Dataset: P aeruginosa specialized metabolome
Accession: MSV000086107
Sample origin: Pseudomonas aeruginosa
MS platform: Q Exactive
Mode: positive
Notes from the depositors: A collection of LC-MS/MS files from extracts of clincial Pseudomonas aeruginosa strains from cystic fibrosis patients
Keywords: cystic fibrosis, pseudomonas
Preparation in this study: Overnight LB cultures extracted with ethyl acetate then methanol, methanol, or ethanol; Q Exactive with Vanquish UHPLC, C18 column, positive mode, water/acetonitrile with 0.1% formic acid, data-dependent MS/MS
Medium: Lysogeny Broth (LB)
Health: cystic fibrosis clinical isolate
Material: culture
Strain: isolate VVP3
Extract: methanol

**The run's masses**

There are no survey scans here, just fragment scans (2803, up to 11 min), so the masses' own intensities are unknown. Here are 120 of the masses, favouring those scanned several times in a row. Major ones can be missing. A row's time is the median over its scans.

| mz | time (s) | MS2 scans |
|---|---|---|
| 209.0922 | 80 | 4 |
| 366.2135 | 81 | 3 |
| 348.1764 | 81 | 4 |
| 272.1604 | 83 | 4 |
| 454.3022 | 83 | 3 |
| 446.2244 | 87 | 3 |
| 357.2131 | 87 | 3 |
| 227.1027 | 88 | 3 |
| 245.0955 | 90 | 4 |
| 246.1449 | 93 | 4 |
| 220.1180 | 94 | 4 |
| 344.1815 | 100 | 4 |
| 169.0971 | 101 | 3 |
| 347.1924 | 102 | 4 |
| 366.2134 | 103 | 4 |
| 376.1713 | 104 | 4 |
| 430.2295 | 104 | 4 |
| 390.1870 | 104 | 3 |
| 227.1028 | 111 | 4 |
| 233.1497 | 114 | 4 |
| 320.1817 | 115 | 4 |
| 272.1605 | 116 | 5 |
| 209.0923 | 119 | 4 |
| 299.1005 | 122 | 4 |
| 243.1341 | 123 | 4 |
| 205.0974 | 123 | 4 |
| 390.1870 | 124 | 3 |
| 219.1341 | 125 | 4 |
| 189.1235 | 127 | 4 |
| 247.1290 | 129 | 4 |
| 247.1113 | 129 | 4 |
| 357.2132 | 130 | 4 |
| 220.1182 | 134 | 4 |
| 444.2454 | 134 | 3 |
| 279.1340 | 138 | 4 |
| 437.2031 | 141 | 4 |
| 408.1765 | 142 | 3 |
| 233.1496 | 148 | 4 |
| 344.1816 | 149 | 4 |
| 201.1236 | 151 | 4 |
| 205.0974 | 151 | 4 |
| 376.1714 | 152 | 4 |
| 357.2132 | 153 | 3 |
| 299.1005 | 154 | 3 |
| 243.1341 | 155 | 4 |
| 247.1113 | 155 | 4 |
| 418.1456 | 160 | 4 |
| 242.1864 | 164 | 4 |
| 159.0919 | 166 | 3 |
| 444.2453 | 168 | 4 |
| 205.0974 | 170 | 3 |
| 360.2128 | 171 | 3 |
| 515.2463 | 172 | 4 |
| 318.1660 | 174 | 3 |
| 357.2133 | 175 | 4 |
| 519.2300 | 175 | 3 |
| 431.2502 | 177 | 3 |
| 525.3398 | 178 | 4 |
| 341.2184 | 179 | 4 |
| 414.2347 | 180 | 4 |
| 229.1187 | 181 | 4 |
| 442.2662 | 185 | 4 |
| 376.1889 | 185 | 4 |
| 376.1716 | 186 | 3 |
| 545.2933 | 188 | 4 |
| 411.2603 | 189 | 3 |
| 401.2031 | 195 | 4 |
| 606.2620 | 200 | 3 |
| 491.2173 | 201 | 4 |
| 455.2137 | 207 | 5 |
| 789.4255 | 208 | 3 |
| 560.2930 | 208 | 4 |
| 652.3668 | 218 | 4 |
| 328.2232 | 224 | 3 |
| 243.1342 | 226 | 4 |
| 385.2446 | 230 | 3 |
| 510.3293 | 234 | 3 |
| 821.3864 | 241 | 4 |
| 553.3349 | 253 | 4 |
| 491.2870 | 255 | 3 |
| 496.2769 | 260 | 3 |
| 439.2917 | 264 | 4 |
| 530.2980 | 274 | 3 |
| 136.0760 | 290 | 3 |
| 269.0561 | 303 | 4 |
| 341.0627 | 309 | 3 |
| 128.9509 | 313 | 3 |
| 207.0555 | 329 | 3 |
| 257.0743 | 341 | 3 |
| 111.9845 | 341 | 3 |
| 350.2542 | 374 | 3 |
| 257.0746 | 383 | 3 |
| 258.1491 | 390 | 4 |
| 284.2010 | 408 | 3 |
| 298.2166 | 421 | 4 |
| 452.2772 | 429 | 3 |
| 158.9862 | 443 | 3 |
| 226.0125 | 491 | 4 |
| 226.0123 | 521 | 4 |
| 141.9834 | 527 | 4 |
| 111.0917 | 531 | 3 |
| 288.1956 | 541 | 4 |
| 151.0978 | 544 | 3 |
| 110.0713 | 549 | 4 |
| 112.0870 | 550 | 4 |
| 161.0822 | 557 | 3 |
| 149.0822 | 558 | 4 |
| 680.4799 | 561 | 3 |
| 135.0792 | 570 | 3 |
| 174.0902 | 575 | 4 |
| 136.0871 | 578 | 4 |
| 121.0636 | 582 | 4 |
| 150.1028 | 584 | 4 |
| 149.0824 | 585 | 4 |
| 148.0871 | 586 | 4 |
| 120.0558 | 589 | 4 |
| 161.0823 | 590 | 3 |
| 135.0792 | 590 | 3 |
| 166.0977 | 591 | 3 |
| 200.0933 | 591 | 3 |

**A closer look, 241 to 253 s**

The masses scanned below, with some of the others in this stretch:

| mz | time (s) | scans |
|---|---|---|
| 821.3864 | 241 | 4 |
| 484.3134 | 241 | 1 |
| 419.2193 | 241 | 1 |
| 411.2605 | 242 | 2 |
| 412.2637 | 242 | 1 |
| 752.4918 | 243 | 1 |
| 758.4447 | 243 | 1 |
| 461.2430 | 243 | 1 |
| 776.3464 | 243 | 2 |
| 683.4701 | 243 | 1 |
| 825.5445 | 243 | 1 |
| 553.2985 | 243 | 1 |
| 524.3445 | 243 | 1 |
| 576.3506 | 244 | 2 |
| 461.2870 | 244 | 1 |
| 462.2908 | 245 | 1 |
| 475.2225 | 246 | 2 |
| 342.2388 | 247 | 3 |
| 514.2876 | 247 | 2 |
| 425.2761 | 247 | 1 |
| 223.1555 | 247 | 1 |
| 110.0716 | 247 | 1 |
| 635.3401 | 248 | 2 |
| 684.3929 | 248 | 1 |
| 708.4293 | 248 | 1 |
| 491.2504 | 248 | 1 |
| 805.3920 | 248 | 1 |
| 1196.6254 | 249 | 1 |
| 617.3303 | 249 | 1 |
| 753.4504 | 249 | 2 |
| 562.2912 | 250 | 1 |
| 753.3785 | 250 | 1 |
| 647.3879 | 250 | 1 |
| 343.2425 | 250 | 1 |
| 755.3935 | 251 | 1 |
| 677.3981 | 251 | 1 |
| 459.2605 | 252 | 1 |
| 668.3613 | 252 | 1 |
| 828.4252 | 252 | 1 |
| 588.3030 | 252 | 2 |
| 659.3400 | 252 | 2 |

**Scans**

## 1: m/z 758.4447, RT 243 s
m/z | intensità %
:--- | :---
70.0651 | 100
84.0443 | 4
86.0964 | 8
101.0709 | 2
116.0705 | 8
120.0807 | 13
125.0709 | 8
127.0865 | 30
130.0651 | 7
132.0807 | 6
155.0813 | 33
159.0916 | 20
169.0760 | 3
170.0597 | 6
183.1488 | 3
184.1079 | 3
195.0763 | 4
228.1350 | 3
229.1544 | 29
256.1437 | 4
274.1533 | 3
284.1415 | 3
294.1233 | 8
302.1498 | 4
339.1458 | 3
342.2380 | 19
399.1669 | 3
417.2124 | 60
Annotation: Likely formula C38H59N7O9 ([M+H]+, ion C38H60N7O9+).
Assigned peaks:
- 70.0651: C4H8N+
- 84.0443: C4H6NO+
- 86.0964: C5H12N+
- 116.0705: C5H10NO2+
- 120.0807: C8H10N+
- 125.0709: C6H9N2O+
- 127.0865: C6H11N2O+
- 130.0651: C9H8N+
- 132.0807: C9H10N+
- 155.0813: C7H11N2O2+
- 159.0916: C10H11N2+
- 170.0597: C11H8NO+
- 229.1544: C11H21N2O3+
- 294.1233: C17H16N3O2+
- 302.1498: C16H20N3O3+
- 342.2380: C17H32N3O4+

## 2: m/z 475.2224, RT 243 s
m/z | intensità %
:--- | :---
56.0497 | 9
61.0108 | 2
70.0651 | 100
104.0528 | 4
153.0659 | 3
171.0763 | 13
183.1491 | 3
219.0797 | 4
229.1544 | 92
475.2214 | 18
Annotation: Ion formula C20H35N4O7S+; adduct and structure open.
Assigned peaks:
- 56.0497: C3H6N+
- 70.0651: C4H8N+
- 171.0763: C7H11N2O3+
- 229.1544: C11H21N2O3+
- 475.2214: C20H35N4O7S+ precursor

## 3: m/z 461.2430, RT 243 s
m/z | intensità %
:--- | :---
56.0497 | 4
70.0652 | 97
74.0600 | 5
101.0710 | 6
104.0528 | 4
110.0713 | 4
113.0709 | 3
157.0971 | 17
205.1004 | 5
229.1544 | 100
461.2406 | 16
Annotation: Ion formula C20H37N4O6S+; adduct and structure open. Class: Carboxylic acids and derivatives.
Assigned peaks:
- 56.0497: C3H6N+
- 70.0652: C4H8N+
- 74.0600: C3H8NO+
- 101.0710: C4H9N2O+
- 157.0971: C7H13N2O2+
- 229.1544: C11H21N2O3+
- 461.2406: C20H37N4O6S+ precursor

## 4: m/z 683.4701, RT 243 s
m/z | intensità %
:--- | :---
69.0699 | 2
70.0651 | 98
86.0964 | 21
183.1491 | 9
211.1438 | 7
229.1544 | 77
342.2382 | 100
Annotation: Ion formula C34H63N6O8+; adduct and structure open.
Assigned peaks:
- 70.0651: C4H8N+
- 86.0964: C5H12N+
- 183.1491: C10H19N2O+
- 211.1438: C11H19N2O2+
- 229.1544: C11H21N2O3+
- 342.2382: C17H32N3O4+

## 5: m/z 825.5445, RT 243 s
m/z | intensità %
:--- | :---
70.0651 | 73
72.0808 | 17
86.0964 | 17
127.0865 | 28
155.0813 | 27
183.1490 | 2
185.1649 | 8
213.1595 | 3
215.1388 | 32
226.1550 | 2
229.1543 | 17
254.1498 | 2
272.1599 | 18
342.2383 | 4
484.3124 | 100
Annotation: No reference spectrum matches. No confident formula. Low-mass fragments fit 155.0813 C7H11N2O2+, 127.0865 C6H11N2O+, 86.0964 C5H12N+, 72.0808 C4H10N+, 70.0651 C4H8N+. Often a marker: 86.0964 (leucine or isoleucine immonium), 70.0651 (proline immonium); isomers are possible.

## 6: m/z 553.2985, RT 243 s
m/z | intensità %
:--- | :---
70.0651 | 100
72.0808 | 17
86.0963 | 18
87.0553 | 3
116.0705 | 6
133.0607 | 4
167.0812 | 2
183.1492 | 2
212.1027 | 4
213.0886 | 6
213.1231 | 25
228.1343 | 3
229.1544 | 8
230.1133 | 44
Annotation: Ion formula C25H41N6O8+; adduct and structure open.
Assigned peaks:
- 70.0651: C4H8N+
- 72.0808: C4H10N+
- 86.0963: C5H12N+
- 116.0705: C5H10NO2+
- 212.1027: C9H14N3O3+
- 213.0886: C10H9N6+
- 213.1231: C10H17N2O3+
- 229.1544: C11H21N2O3+
- 230.1133: C9H16N3O4+

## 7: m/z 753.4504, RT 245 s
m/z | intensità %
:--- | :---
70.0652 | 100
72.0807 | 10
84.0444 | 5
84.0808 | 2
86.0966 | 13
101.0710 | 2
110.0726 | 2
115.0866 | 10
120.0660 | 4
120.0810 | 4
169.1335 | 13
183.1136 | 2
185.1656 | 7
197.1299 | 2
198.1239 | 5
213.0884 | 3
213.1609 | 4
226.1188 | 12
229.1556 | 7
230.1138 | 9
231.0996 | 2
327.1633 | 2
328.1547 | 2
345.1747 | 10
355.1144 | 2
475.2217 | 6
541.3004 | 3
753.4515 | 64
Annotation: Ion formula probably C35H61N8O10+. The call may need more than this one scan.
Assigned peaks:
- 70.0652: C4H8N+
- 72.0807: C4H10N+
- 84.0444: C4H6NO+
- 86.0966: C5H12N+
- 115.0866: C5H11N2O+
- 120.0660: C4H10NO3+
- 169.1335: C9H17N2O+
- 185.1656: C10H21N2O+
- 198.1239: C9H16N3O2+
- 226.1188: C10H16N3O3+
- 230.1138: C9H16N3O4+
- 345.1747: C13H29O10+
- 753.4515: C35H61N8O10+ precursor

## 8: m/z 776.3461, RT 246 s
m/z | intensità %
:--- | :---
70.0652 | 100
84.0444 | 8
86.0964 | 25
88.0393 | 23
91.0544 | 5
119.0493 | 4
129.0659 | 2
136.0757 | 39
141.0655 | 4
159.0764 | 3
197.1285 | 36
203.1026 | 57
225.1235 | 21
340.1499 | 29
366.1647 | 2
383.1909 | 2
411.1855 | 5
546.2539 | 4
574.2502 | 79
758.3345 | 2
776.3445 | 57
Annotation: Likely formula C35H49N7O13 ([M+H]+, ion C35H50N7O13+). Class: Polypeptides.
Ranked candidates for C35H49N7O13 [M+H]+:
- CC(C)CC(NC(=O)C1CCC(=O)N1)C(=O)NC(CC(=O)O)C(=O)NC(C)C(=O)NC(Cc1ccc(O)cc1)C(=O)N1CCCC1C(=O)NC(CO)C(=O)O (in silico): 0.13
- CCC(C)C(NC(=O)C1CCC(=O)N1)C(=O)NC(CC(=O)O)C(=O)NC(C)C(=O)NC(Cc1ccc(O)cc1)C(=O)N1CCCC1C(=O)NC(CO)C(=O)O (in silico): 0.05
- none of these: 0.82
Assigned peaks:
- 70.0652: C4H8N+
- 84.0444: C4H6NO+
- 86.0964: C5H12N+
- 88.0393: C3H6NO2+
- 91.0544: C7H7+
- 136.0757: C8H10NO+
- 141.0655: C6H9N2O2+
- 197.1285: C10H17N2O2+
- 203.1026: C8H15N2O4+
- 225.1235: C11H17N2O3+
- 340.1499: C15H22N3O6+
- 776.3445: C35H50N7O13+ precursor

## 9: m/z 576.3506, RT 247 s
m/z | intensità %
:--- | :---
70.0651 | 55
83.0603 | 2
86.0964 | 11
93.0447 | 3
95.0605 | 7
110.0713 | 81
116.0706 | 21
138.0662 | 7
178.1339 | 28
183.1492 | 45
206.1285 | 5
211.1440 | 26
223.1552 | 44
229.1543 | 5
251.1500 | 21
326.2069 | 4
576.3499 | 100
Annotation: Likely formula C28H45N7O6 ([M+H]+, ion C28H46N7O6+). Class: Polypeptides.
Assigned peaks:
- 70.0651: C4H8N+
- 86.0964: C5H12N+
- 95.0605: C5H7N2+
- 110.0713: C5H8N3+
- 116.0706: C5H10NO2+
- 138.0662: C6H8N3O+
- 178.1339: C10H16N3+
- 183.1492: C10H19N2O+
- 206.1285: C11H16N3O+
- 211.1440: C11H19N2O2+
- 223.1552: C11H19N4O+
- 229.1543: C11H21N2O3+
- 251.1500: C12H19N4O2+
- 326.2069: C16H28N3O4+
- 576.3499: C28H46N7O6+ precursor

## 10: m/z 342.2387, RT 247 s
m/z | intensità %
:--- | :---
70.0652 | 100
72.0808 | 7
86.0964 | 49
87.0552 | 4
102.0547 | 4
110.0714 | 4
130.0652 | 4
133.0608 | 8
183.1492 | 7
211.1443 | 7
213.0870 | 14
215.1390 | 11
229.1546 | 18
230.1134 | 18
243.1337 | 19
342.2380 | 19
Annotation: Ion formula C17H32N3O4+; adduct and structure open. Class: Carboxylic acids and derivatives.
Assigned peaks:
- 70.0652: C4H8N+
- 72.0808: C4H10N+
- 86.0964: C5H12N+
- 110.0714: C5H8N3+
- 133.0608: C4H9N2O3+
- 183.1492: C10H19N2O+
- 211.1443: C11H19N2O2+
- 213.0870: C9H13N2O4+
- 215.1390: C10H19N2O3+
- 229.1546: C11H21N2O3+
- 230.1134: C9H16N3O4+
- 243.1337: C11H19N2O4+
- 342.2380: C17H32N3O4+ precursor

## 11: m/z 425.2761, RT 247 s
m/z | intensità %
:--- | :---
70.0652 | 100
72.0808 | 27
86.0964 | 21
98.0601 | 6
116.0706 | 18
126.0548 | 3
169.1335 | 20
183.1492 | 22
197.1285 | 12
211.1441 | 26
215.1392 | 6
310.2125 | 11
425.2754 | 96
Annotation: Likely formula C21H36N4O5 ([M+H]+, ion C21H37N4O5+).
Ranked candidates for C21H36N4O5 [M+H]+:
- CC(C)CC(N)C(=O)N1CCCC1C(=O)NC(C(=O)N1CCCC1C(=O)O)C(C)C (in silico): 0.11
- CCC(C)C(N)C(=O)N1CCCC1C(=O)NC(C(=O)N1CCCC1C(=O)O)C(C)C (in silico): 0.03
- none of these: 0.86
Assigned peaks:
- 70.0652: C4H8N+
- 72.0808: C4H10N+
- 86.0964: C5H12N+
- 98.0601: C5H8NO+
- 116.0706: C5H10NO2+
- 169.1335: C9H17N2O+
- 183.1492: C10H19N2O+
- 197.1285: C10H17N2O2+
- 211.1441: C11H19N2O2+
- 215.1392: C10H19N2O3+
- 310.2125: C16H28N3O3+
- 425.2754: C21H37N4O5+ precursor

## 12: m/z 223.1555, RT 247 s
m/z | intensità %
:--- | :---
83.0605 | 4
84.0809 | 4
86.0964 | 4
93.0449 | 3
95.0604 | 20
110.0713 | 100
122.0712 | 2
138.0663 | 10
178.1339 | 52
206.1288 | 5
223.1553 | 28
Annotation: Ion formula C11H19N4O+; adduct and structure open. Class: Carboxylic acids and derivatives.
Assigned peaks:
- 83.0605: C4H7N2+
- 84.0809: C5H10N+
- 86.0964: C5H12N+
- 95.0604: C5H7N2+
- 110.0713: C5H8N3+
- 138.0663: C6H8N3O+
- 178.1339: C10H16N3+
- 206.1288: C11H16N3O+
- 223.1553: C11H19N4O+ precursor

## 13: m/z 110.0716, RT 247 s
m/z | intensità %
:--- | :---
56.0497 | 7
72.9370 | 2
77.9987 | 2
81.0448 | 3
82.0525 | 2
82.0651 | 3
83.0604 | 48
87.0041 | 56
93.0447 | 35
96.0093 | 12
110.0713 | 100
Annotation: Ion formula C5H8N3+; adduct and structure open. Possibly formed in the source.
Assigned peaks:
- 56.0497: C3H6N+
- 81.0448: C4H5N2+
- 83.0604: C4H7N2+
- 93.0447: C5H5N2+
- 110.0713: C5H8N3+ precursor

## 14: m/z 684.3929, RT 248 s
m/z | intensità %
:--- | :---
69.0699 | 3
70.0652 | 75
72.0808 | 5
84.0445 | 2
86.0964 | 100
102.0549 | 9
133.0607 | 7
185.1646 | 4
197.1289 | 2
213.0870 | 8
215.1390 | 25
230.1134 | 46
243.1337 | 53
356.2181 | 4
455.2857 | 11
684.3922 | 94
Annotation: Likely formula C31H53N7O10 ([M+H]+, ion C31H54N7O10+).
Assigned peaks:
- 70.0652: C4H8N+
- 72.0808: C4H10N+
- 86.0964: C5H12N+
- 102.0549: C4H8NO2+
- 133.0607: C4H9N2O3+
- 213.0870: C9H13N2O4+
- 215.1390: C10H19N2O3+
- 230.1134: C9H16N3O4+
- 243.1337: C11H19N2O4+
- 684.3922: C31H54N7O10+ precursor

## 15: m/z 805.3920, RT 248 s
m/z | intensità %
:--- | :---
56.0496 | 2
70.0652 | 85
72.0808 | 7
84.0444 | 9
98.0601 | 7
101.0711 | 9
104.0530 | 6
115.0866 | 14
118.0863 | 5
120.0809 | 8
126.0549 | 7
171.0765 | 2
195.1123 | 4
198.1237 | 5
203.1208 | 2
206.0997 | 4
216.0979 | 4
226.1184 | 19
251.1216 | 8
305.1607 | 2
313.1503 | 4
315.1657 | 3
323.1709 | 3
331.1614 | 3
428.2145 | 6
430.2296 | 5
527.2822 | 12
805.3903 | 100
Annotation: Likely formula C37H56N8O10S ([M+H]+, ion C37H57N8O10S+). Class: Polypeptides.
Ranked candidates for C37H56N8O10S [M+H]+:
- CSCCC(N)C(=O)NC(Cc1ccccc1)C(=O)N1CCCC1C(=O)N1CCCC1C(=O)NC(CCC(N)=O)C(=O)NC(CO)C(=O)NC(C(=O)O)C(C)C (in silico): 0.19
- none of these: 0.81
Assigned peaks:
- 70.0652: C4H8N+
- 72.0808: C4H10N+
- 84.0444: C4H6NO+
- 98.0601: C5H8NO+
- 101.0711: C4H9N2O+
- 104.0530: C4H10NS+
- 115.0866: C5H11N2O+
- 118.0863: C5H12NO2+
- 120.0809: C8H10N+
- 126.0549: C6H8NO2+
- 195.1123: C10H15N2O2+
- 198.1237: C9H16N3O2+
- 216.0979: C8H14N3O4+
- 226.1184: C10H16N3O3+
- 313.1503: C13H21N4O5+
- 430.2296: C18H32N5O7+
- 805.3903: C37H57N8O10S+ precursor

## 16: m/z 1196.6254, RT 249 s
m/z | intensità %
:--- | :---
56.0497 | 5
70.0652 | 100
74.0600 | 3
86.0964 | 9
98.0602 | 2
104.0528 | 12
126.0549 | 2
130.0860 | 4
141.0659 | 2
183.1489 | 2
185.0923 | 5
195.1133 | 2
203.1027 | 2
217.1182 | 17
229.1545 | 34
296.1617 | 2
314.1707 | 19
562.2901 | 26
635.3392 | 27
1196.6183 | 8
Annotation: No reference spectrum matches. No confident formula. Low-mass fragments fit 86.0964 C5H12N+, 70.0652 C4H8N+. Often a marker: 70.0652 (proline immonium); isomers are possible.

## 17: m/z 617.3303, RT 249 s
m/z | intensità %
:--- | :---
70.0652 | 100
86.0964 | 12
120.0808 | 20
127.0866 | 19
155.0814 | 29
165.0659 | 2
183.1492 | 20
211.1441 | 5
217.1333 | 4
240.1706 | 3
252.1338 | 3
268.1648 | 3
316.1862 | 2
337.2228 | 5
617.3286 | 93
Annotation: Likely formula C30H44N6O8 ([M+H]+, ion C30H45N6O8+). Class: Polypeptides.
Ranked candidates for C30H44N6O8 [M+H]+:
- CCC(C)C(NC(=O)C1CCCN1C(=O)CNC(=O)C1CCCN1C(=O)C(N)Cc1ccccc1)C(=O)NC(CO)C(=O)O (in silico): 0.06
- CC(C)CC(NC(=O)C1CCCN1C(=O)CNC(=O)C1CCCN1C(=O)C(N)Cc1ccccc1)C(=O)NC(CO)C(=O)O (in silico): 0.04
- none of these: 0.90
Assigned peaks:
- 70.0652: C4H8N+
- 86.0964: C5H12N+
- 120.0808: C8H10N+
- 127.0866: C6H11N2O+
- 155.0814: C7H11N2O2+
- 183.1492: C10H19N2O+
- 211.1441: C11H19N2O2+
- 217.1333: C13H17N2O+
- 617.3286: C30H45N6O8+ precursor

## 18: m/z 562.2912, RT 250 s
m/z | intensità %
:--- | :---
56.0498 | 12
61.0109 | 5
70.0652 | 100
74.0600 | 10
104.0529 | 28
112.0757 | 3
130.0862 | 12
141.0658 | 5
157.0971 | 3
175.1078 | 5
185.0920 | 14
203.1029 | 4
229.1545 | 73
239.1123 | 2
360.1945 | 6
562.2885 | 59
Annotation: Likely formula C24H43N5O8S ([M+H]+, ion C24H44N5O8S+).
Ranked candidates for C24H43N5O8S [M+H]+:
- CSCCC(NC(=O)C(NC(=O)C(N)C(C)O)C(C)O)C(=O)N1CCCC1C(=O)NC(CC(C)C)C(=O)O (in silico): 0.07
- CCC(C)C(NC(=O)C1CCCN1C(=O)C(CCSC)NC(=O)C(NC(=O)C(N)C(C)O)C(C)O)C(=O)O (in silico): 0.05
- none of these: 0.88
Assigned peaks:
- 56.0498: C3H6N+
- 61.0109: C2H5S+
- 70.0652: C4H8N+
- 74.0600: C3H8NO+
- 104.0529: C4H10NS+
- 130.0862: C6H12NO2+
- 141.0658: C6H9N2O2+
- 175.1078: C7H15N2O3+
- 185.0920: C8H13N2O3+
- 229.1545: C11H21N2O3+
- 360.1945: C16H30N3O4S+
- 562.2885: C24H44N5O8S+ precursor

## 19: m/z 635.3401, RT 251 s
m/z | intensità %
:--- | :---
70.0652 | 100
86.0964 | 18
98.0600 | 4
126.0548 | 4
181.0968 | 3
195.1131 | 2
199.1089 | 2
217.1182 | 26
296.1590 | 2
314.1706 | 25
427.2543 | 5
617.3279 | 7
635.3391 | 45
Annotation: Likely formula C30H46N6O9 ([M+H]+, ion C30H47N6O9+).
Ranked candidates for C30H46N6O9 [M+H]+:
- CC(C)CC(NC(=O)C1CCCN1C(=O)C1CCC(=O)N1)C(=O)N1CCCC1C(=O)N1CCCC1C(=O)NC(C(=O)O)C(C)O (in silico): 0.12
- none of these: 0.88
Assigned peaks:
- 70.0652: C4H8N+
- 86.0964: C5H12N+
- 126.0548: C6H8NO2+
- 217.1182: C9H17N2O4+
- 314.1706: C14H24N3O5+
- 427.2543: C20H35N4O6+
- 617.3279: C30H45N6O8+
- 635.3391: C30H47N6O9+ precursor

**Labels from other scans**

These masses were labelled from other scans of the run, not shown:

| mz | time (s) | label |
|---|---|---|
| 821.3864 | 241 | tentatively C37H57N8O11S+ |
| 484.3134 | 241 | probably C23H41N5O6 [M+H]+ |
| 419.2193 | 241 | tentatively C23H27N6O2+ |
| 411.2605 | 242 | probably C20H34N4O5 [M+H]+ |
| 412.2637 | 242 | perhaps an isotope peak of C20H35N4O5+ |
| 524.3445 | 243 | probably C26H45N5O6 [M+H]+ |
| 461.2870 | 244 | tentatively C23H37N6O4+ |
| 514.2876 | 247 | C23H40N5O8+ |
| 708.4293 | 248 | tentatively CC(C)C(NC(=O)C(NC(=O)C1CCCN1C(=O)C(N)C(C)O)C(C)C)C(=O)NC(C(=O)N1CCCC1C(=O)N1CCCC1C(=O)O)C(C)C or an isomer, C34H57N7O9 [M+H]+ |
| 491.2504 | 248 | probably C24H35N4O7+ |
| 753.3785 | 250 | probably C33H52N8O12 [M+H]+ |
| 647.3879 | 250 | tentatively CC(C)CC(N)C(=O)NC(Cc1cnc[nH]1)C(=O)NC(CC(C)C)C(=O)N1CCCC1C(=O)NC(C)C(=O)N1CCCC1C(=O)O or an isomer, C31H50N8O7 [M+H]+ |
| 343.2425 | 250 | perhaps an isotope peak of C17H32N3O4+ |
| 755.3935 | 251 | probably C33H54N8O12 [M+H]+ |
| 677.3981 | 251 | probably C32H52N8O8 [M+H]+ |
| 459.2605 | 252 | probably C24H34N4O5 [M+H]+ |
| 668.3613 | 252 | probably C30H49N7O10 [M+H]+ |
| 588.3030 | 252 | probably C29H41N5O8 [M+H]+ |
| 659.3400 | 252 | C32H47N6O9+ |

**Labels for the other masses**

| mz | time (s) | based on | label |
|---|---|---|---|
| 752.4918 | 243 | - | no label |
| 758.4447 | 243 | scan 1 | probably C38H59N7O9 [M+H]+ |
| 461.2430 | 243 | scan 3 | C20H37N4O6S+ |
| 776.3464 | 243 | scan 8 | probably C35H49N7O13 [M+H]+ |
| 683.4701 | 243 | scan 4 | C34H63N6O8+ |
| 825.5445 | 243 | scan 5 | no label |
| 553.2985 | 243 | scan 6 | C25H41N6O8+ |
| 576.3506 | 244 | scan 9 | probably C28H45N7O6 [M+H]+ |
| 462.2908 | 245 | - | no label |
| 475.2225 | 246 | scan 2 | C20H35N4O7S+ |
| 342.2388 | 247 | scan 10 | C17H32N3O4+ |
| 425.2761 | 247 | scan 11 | probably C21H36N4O5 [M+H]+ |
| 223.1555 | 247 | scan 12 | C11H19N4O+ |
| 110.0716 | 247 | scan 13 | C5H8N3+ |
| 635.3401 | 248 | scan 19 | probably C30H46N6O9 [M+H]+ |
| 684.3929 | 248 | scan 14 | probably C31H53N7O10 [M+H]+ |
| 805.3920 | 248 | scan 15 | probably C37H56N8O10S [M+H]+ |
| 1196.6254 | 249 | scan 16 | no label |
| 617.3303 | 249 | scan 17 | probably C30H44N6O8 [M+H]+ |
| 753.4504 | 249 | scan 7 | tentatively C35H61N8O10+ |
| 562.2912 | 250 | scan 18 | probably C24H43N5O8S [M+H]+ |
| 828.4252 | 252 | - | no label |